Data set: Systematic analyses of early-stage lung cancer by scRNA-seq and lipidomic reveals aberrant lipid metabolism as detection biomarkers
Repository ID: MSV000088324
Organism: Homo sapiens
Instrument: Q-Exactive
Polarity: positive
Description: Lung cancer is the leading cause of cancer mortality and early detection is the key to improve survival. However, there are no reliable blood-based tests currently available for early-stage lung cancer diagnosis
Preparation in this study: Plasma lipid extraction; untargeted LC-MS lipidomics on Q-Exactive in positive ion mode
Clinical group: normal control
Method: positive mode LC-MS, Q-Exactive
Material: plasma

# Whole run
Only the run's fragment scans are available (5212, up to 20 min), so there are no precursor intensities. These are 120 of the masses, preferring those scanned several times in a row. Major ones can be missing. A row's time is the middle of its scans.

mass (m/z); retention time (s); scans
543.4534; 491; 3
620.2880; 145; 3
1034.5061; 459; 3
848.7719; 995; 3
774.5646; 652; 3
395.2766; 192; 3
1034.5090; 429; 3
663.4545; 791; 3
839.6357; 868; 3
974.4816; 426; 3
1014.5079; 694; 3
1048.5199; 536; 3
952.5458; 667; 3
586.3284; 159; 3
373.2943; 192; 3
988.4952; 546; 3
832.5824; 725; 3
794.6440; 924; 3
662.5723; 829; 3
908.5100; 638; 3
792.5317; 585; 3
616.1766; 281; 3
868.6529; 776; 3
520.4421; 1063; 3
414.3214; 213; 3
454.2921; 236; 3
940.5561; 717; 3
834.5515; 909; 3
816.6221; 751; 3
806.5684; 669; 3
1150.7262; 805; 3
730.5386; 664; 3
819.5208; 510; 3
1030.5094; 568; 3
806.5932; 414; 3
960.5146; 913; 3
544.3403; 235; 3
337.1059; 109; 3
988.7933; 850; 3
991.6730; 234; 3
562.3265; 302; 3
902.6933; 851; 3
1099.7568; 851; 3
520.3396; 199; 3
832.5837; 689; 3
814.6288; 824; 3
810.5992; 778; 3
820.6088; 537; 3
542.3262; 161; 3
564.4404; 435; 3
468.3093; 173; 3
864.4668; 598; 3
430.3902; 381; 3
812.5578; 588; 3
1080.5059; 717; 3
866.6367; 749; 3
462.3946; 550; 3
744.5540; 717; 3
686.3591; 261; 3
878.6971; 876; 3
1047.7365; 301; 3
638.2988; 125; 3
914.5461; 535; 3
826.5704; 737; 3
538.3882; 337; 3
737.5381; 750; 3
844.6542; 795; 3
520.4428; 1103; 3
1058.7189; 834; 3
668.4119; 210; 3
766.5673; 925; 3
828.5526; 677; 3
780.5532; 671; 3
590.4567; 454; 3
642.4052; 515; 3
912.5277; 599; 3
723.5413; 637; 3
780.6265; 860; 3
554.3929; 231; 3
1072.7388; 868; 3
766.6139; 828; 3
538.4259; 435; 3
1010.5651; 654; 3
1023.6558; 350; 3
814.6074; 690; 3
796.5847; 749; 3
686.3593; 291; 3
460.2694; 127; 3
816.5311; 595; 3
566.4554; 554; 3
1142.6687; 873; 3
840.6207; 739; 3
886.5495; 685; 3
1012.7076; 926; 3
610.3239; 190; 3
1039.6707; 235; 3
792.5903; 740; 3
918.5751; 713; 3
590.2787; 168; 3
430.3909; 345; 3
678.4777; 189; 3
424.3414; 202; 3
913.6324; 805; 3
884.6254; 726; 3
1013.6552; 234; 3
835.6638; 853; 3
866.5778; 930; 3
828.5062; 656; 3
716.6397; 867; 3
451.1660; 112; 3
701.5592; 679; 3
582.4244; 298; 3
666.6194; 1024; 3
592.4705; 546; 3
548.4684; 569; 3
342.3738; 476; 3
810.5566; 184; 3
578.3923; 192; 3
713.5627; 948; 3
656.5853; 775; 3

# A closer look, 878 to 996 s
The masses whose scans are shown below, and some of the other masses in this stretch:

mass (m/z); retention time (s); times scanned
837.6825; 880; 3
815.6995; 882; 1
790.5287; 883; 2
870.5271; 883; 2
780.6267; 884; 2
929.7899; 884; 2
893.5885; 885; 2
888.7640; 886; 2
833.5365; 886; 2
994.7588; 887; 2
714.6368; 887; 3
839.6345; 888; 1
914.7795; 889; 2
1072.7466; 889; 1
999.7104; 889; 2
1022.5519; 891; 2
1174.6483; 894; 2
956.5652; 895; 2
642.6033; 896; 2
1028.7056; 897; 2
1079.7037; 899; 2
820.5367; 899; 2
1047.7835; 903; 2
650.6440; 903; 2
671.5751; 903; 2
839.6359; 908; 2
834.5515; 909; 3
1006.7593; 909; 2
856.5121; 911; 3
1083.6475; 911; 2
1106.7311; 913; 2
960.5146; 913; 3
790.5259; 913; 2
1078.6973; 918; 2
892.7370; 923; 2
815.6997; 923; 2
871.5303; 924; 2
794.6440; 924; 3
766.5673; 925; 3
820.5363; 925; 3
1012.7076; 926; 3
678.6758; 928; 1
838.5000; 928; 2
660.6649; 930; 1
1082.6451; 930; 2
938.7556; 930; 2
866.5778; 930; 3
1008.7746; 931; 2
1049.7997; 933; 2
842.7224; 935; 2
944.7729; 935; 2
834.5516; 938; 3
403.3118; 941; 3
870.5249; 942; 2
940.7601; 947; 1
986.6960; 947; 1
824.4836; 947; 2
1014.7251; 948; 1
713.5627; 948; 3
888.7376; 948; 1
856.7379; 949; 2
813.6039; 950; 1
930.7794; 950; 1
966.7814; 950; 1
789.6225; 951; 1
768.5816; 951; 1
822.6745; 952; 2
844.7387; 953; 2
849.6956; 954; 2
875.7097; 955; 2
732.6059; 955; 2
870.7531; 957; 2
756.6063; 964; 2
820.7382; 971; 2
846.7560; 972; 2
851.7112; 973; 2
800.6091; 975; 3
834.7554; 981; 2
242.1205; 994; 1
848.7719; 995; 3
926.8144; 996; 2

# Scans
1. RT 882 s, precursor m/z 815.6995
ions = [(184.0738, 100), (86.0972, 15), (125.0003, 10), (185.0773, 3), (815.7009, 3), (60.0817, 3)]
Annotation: SM 42:1;O2, C47H95N2O6P, [M+H]+; sphingomyelin by its class-specific fragments.
Fragment ions: 86.0972 C5H12N+ | 125.0003 C2H6O4P+ | 815.7009 C47H96N2O6P+ (precursor)

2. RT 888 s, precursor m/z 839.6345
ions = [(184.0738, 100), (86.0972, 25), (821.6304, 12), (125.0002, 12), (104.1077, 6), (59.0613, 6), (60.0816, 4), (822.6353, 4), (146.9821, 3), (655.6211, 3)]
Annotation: Losses from the precursor: H2O to 821.6304. Small ions: 104.1077 C5H14NO+, 86.0972 C5H12N+, 59.0613 C2H7N2+. Formula: undetermined. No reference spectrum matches.

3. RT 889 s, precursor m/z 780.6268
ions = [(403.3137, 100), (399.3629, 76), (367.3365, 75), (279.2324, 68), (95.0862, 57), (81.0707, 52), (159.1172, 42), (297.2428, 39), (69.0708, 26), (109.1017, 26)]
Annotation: Small ions: 159.1172 C12H15+, 109.1017 C8H13+, 95.0862 C7H11+, 81.0707 C6H9+, 69.0708 C5H9+. Formula: undetermined. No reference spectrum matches.

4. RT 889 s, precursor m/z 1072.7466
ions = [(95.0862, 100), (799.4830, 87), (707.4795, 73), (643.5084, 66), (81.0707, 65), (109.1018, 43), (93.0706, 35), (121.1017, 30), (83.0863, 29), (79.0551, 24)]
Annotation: Small ions: 121.1017 C9H13+, 109.1018 C8H13+, 95.0862 C7H11+, 93.0706 C7H9+, 83.0863 C6H11+, 81.0707 C6H9+, 79.0551 C6H7+. Formula: undetermined. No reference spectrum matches.

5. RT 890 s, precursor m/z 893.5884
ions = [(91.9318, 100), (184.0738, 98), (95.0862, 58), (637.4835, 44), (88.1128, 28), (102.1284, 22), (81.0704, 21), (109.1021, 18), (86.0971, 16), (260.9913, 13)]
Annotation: Small ions: 109.1021 C8H13+, 102.1284 C6H16N+, 95.0862 C7H11+, 88.1128 C5H14N+, 86.0971 C5H12N+, 81.0704 C6H9+. Formula: undetermined. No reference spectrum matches.

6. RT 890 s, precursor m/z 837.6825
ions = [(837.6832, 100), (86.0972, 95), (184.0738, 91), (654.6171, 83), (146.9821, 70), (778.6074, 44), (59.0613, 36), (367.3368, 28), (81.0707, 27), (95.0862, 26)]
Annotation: Appears at about the same time as scan 1, and the two masses fit one molecule, C47H95N2O6P, as [M+H]+ there and [M+Na]+ here. That would make the ion C47H95N2NaO6P+.
Fragment ions: 59.0613 C2H7N2+ | 81.0707 C6H9+ | 86.0972 C5H12N+ | 95.0862 C7H11+ | 778.6074 C44H86NNaO6P+ (loss of C3H9N) | 837.6832 C47H95N2NaO6P+ (precursor)

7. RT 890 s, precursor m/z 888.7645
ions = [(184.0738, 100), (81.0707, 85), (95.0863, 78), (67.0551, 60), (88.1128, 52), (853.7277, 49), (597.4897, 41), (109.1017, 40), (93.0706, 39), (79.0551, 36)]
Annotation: Losses from the precursor: H2O + NH3 to 853.7277. Small ions: 109.1017 C8H13+, 95.0863 C7H11+, 93.0706 C7H9+, 88.1128 C5H14N+, 81.0707 C6H9+, 79.0551 C6H7+, 67.0551 C5H7+. Formula: undetermined. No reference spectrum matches.

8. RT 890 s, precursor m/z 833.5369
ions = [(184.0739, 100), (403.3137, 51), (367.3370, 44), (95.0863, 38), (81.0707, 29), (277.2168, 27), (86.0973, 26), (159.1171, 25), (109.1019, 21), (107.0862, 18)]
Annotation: Small ions: 109.1019 C8H13+, 107.0862 C8H11+, 95.0863 C7H11+, 86.0973 C5H12N+, 81.0707 C6H9+. Formula: undetermined. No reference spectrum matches.

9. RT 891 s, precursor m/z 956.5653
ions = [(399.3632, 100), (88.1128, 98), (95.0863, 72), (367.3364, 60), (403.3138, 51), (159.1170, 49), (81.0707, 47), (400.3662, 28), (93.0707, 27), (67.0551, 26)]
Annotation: Small ions: 95.0863 C7H11+, 93.0707 C7H9+, 88.1128 C5H14N+, 81.0707 C6H9+, 67.0551 C5H7+. Formula: undetermined. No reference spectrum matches.

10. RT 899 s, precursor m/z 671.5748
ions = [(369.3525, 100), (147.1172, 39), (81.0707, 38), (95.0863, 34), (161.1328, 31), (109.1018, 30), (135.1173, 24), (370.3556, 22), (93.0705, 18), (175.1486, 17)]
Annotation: Ion formula C42H80KO3+; adduct and structure open. This ion alone may not settle the call. (p = 0.95).
Fragment ions: 81.0707 C6H9+ | 93.0705 C7H9+ | 95.0863 C7H11+ | 109.1018 C8H13+ | 135.1173 C10H15+ | 147.1172 C11H15+ | 161.1328 C12H17+ | 175.1486 C13H19+ | 369.3525 C27H45+

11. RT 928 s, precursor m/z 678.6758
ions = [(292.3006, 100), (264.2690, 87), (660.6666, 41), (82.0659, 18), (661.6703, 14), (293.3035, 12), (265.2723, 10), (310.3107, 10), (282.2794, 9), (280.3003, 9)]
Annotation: [M+H]+ of Cer 44:1;O2, C44H87NO3 (rule-based lipid annotation).
Fragment ions: 82.0659 C5H8N+ | 264.2690 C18H34N+ | 280.3003 C19H38N+ | 282.2794 C18H36NO+ | 292.3006 C20H38N+ | 310.3107 C20H40NO+ | 660.6666 C44H86NO2+ (loss of H2O)

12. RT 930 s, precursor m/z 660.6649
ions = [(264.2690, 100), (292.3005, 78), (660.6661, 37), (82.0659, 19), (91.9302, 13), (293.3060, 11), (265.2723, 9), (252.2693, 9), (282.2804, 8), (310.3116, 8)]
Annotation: Appears at about the same time as scan 11, and together they fit one molecule, C44H87NO3, as [M+H]+ there and [M+H-H2O]+ here. The ion is then C44H86NO2+.
Fragment ions: 82.0659 C5H8N+ | 252.2693 C17H34N+ | 264.2690 C18H34N+ | 282.2804 C18H36NO+ | 292.3005 C20H38N+ | 310.3116 C20H40NO+ | 660.6661 C44H86NO2+ (precursor)

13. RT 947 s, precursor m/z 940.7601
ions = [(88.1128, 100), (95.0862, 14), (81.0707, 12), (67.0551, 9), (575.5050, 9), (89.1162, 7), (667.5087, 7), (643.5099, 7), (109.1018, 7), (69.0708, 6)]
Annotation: Small ions: 109.1018 C8H13+, 95.0862 C7H11+, 88.1128 C5H14N+, 81.0707 C6H9+, 69.0708 C5H9+, 67.0551 C5H7+. Formula: undetermined. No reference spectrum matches.

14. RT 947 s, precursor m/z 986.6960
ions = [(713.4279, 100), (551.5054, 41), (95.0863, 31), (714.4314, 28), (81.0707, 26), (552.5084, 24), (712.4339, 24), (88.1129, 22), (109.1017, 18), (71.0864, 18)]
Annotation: Small ions: 109.1017 C8H13+, 95.0863 C7H11+, 88.1129 C5H14N+, 81.0707 C6H9+, 71.0864 C5H11+. Formula: undetermined. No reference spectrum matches.

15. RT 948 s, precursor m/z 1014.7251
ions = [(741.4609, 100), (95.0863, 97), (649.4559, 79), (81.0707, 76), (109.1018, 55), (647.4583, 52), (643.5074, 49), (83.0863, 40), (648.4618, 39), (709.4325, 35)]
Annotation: Small ions: 109.1018 C8H13+, 95.0863 C7H11+, 83.0863 C6H11+, 81.0707 C6H9+. Formula: undetermined. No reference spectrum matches.

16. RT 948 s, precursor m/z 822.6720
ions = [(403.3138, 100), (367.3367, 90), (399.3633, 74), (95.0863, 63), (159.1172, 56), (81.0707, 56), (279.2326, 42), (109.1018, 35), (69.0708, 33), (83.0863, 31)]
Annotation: Small ions: 159.1172 C12H15+, 109.1018 C8H13+, 95.0863 C7H11+, 83.0863 C6H11+, 81.0707 C6H9+, 69.0708 C5H9+. Formula: undetermined. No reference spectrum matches.

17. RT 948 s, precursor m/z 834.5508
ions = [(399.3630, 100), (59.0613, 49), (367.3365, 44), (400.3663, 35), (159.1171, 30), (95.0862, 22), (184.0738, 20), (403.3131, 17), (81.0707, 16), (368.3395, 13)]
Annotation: Small ions: 95.0862 C7H11+, 81.0707 C6H9+, 59.0613 C2H7N2+. Formula: undetermined. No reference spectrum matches.

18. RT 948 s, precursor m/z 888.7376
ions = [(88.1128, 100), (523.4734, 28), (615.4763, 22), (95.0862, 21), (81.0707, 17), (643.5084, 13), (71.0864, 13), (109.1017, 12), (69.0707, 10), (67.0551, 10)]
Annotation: Small ions: 109.1017 C8H13+, 95.0862 C7H11+, 88.1128 C5H14N+, 81.0707 C6H9+, 71.0864 C5H11+, 69.0707 C5H9+, 67.0551 C5H7+. Formula: undetermined. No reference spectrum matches.

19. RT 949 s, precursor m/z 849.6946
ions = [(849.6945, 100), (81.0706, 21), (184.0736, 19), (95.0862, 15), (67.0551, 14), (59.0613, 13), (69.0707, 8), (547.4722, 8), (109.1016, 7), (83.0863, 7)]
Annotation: Small ions: 109.1016 C8H13+, 95.0862 C7H11+, 83.0863 C6H11+, 81.0706 C6H9+, 69.0707 C5H9+, 67.0551 C5H7+, 59.0613 C2H7N2+. Formula: undetermined. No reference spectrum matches.

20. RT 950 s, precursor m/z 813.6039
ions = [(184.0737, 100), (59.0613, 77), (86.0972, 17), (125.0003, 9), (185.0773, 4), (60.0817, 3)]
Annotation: Small ions: 86.0972 C5H12N+, 59.0613 C2H7N2+. Formula: undetermined. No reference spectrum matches.

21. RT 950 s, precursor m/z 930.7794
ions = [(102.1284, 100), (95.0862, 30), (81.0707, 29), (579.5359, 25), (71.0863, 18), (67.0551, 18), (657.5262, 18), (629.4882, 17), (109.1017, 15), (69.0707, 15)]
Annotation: Best ion formula, uncertain: C57H104NO8+. The call may need more than this one scan. (p = 0.61).
Fragment ions: 67.0551 C5H7+ | 69.0707 C5H9+ | 71.0863 C5H11+ | 81.0707 C6H9+ | 95.0862 C7H11+ | 109.1017 C8H13+ | 579.5359 C37H71O4+

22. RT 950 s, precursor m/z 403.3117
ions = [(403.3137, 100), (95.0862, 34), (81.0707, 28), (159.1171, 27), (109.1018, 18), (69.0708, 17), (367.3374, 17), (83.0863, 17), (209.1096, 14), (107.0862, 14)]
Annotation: Losses from the precursor: HCl to 367.3374. Small ions: 109.1018 C8H13+, 107.0862 C8H11+, 95.0862 C7H11+, 83.0863 C6H11+, 81.0707 C6H9+, 69.0708 C5H9+. Ranked ion formulas (unconfirmed): C28H39N2+ 0.41. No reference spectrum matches.

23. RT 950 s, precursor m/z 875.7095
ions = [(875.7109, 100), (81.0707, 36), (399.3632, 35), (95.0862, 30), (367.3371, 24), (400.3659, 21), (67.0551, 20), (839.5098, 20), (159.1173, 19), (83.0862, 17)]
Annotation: Best ion formula, uncertain: C55H96NaO6+.
Fragment ions: 67.0551 C5H7+ | 81.0707 C6H9+ | 83.0862 C6H11+ | 95.0862 C7H11+ | 159.1173 C12H15+ | 875.7109 C55H96NaO6+ (precursor)

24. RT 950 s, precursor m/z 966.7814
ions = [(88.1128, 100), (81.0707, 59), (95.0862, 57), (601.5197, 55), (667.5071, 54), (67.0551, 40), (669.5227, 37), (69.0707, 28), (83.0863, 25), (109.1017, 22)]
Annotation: Small ions: 109.1017 C8H13+, 95.0862 C7H11+, 88.1128 C5H14N+, 83.0863 C6H11+, 81.0707 C6H9+, 69.0707 C5H9+, 67.0551 C5H7+. Formula: undetermined. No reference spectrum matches.

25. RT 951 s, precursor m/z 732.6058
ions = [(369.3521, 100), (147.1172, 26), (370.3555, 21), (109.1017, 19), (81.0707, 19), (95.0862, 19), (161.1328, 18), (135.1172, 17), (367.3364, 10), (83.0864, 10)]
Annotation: Small ions: 147.1172 C11H15+, 135.1172 C10H15+, 109.1017 C8H13+, 95.0862 C7H11+, 83.0864 C6H11+, 81.0707 C6H9+. Formula: undetermined. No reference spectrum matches.

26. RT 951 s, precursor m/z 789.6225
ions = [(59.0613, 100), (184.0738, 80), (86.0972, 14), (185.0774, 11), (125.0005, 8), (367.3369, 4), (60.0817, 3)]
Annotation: Small ions: 86.0972 C5H12N+, 59.0613 C2H7N2+. Formula: undetermined. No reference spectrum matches.

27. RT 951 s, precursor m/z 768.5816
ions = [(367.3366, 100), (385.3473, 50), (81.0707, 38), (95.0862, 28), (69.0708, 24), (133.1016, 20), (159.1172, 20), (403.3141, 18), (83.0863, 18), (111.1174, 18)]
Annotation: Best ion formula, uncertain: C40H82NO12+. The call may need more than this one scan. (p = 0.57).
Fragment ions: 69.0708 C5H9+ | 81.0707 C6H9+ | 83.0863 C6H11+ | 95.0862 C7H11+ | 111.1174 C8H15+ | 133.1016 C10H13+ | 159.1172 C12H15+ | 367.3366 C27H43+ | 385.3473 C27H45O+
Possible structures for C40H78O12 [M+NH4]+ (probability): 0.23 CCCCCCCCCCCC(=O)OCCOCCOCCOCCOCCOCCOCCOCCOCCOC(=O)CCCCCCCCC | 0.77 none of these

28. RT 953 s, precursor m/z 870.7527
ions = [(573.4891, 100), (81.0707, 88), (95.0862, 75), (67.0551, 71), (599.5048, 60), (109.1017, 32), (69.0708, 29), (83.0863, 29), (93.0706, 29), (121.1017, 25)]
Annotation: [M+NH4]+ of TG 52:5, C55H96O6 (rule-based lipid annotation).
Fragment ions: 67.0551 C5H7+ | 69.0708 C5H9+ | 81.0707 C6H9+ | 83.0863 C6H11+ | 93.0706 C7H9+ | 95.0862 C7H11+ | 109.1017 C8H13+ | 121.1017 C9H13+ | 573.4891 C37H65O4+ | 599.5048 C39H67O4+

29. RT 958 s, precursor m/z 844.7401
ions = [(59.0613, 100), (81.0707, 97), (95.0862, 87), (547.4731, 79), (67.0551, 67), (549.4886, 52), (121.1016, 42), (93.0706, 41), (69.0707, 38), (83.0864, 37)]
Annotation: Level 3: TG 50:4 | C53H94O6 | [M+NH4]+.
Fragment ions: 67.0551 C5H7+ | 69.0707 C5H9+ | 81.0707 C6H9+ | 83.0864 C6H11+ | 93.0706 C7H9+ | 95.0862 C7H11+ | 121.1016 C9H13+ | 547.4731 C35H63O4+ | 549.4886 C35H65O4+

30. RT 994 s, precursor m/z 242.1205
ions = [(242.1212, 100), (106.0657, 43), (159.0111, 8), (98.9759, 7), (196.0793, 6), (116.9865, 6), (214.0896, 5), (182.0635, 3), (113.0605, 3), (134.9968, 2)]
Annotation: Best ion formula, uncertain: C12H20NO2S+. The call may need more than this one scan. (p = 0.52).
Fragment ions: 106.0657 C7H8N+ | 113.0605 C6H9O2+ | 182.0635 C9H12NOS+ (loss of C3H8O) | 196.0793 C10H14NOS+ (loss of C2H6O) | 214.0896 C10H16NO2S+ (loss of C2H4) | 242.1212 C12H20NO2S+ (precursor)

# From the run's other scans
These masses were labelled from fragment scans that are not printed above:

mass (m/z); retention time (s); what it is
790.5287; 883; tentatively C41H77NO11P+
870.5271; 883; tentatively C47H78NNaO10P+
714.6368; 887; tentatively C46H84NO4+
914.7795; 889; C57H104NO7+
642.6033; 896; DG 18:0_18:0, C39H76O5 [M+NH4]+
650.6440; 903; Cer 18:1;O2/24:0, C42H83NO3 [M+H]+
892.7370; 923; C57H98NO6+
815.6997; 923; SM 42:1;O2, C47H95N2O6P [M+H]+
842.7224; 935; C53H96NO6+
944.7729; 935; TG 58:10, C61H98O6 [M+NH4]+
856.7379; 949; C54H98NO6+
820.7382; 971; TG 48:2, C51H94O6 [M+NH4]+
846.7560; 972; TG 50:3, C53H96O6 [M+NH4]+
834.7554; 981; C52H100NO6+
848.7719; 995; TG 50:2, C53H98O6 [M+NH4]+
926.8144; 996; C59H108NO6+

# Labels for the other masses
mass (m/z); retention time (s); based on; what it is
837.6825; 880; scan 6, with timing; probably [M+Na]+ of the molecule that gives 815.6995 (SM 42:1;O2)
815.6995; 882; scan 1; SM 42:1;O2, C47H95N2O6P [M+H]+
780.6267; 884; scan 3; not assigned
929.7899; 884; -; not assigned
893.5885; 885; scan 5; not assigned
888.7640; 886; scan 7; not assigned
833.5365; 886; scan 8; not assigned
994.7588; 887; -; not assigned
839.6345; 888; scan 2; not assigned
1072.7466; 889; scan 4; not assigned
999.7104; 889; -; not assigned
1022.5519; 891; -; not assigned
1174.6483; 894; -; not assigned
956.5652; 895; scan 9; not assigned
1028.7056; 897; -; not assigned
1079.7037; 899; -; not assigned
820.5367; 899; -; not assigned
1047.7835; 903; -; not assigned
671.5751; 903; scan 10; probably C42H80KO3+
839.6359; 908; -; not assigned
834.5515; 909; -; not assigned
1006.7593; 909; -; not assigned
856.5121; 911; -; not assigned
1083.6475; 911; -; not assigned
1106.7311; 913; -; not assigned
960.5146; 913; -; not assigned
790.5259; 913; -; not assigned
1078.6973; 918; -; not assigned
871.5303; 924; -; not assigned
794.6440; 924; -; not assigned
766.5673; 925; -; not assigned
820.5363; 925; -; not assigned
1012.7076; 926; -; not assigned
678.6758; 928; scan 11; Cer 44:1;O2, C44H87NO3 [M+H]+
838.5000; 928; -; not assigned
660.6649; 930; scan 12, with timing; probably [M+H-H2O]+ of the molecule that gives 678.6758 (Cer 44:1;O2)
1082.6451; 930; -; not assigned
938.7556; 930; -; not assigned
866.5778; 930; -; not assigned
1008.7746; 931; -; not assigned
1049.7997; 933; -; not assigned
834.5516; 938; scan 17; not assigned
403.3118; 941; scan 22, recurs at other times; not assigned (perhaps background, or a peak's tail)
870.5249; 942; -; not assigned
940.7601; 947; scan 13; not assigned
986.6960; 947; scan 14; not assigned
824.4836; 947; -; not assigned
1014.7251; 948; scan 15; not assigned
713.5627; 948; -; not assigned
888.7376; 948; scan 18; not assigned
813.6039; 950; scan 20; not assigned
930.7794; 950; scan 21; tentatively C57H104NO8+
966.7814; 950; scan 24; not assigned
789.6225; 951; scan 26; not assigned
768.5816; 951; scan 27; tentatively C40H82NO12+
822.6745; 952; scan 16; not assigned
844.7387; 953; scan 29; TG 50:4, C53H94O6 [M+NH4]+
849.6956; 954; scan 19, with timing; probably [M+Na]+ of the molecule that gives 844.7387 (TG 50:4)
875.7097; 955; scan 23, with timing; probably [M+Na]+ of the molecule that gives 870.7531 (TG 52:5)
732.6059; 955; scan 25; not assigned
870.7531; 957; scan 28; TG 52:5, C55H96O6 [M+NH4]+
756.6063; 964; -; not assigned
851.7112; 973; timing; probably [M+Na]+ of the molecule that gives 846.7560 (TG 50:3)
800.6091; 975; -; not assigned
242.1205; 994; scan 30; tentatively C12H20NO2S+

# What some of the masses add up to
- At 882 s, 2 masses probably come from one molecule, SM 42:1;O2 (C47H95N2O6P): 815.6995 [M+H]+ and 837.6825 [M+Na]+.
- At 928 s, 2 masses probably come from one molecule, Cer 44:1;O2 (C44H87NO3): 678.6758 [M+H]+ and 660.6649 [M+H-H2O]+.
- At 953 s, 2 masses probably come from one molecule, TG 50:4 (C53H94O6): 844.7387 [M+NH4]+ and 849.6956 [M+Na]+.
- At 957 s, 2 masses probably come from one molecule, TG 52:5 (C55H96O6): 870.7531 [M+NH4]+ and 875.7097 [M+Na]+.
- At 972 s, 2 masses probably come from one molecule, TG 50:3 (C53H96O6): 846.7560 [M+NH4]+ and 851.7112 [M+Na]+.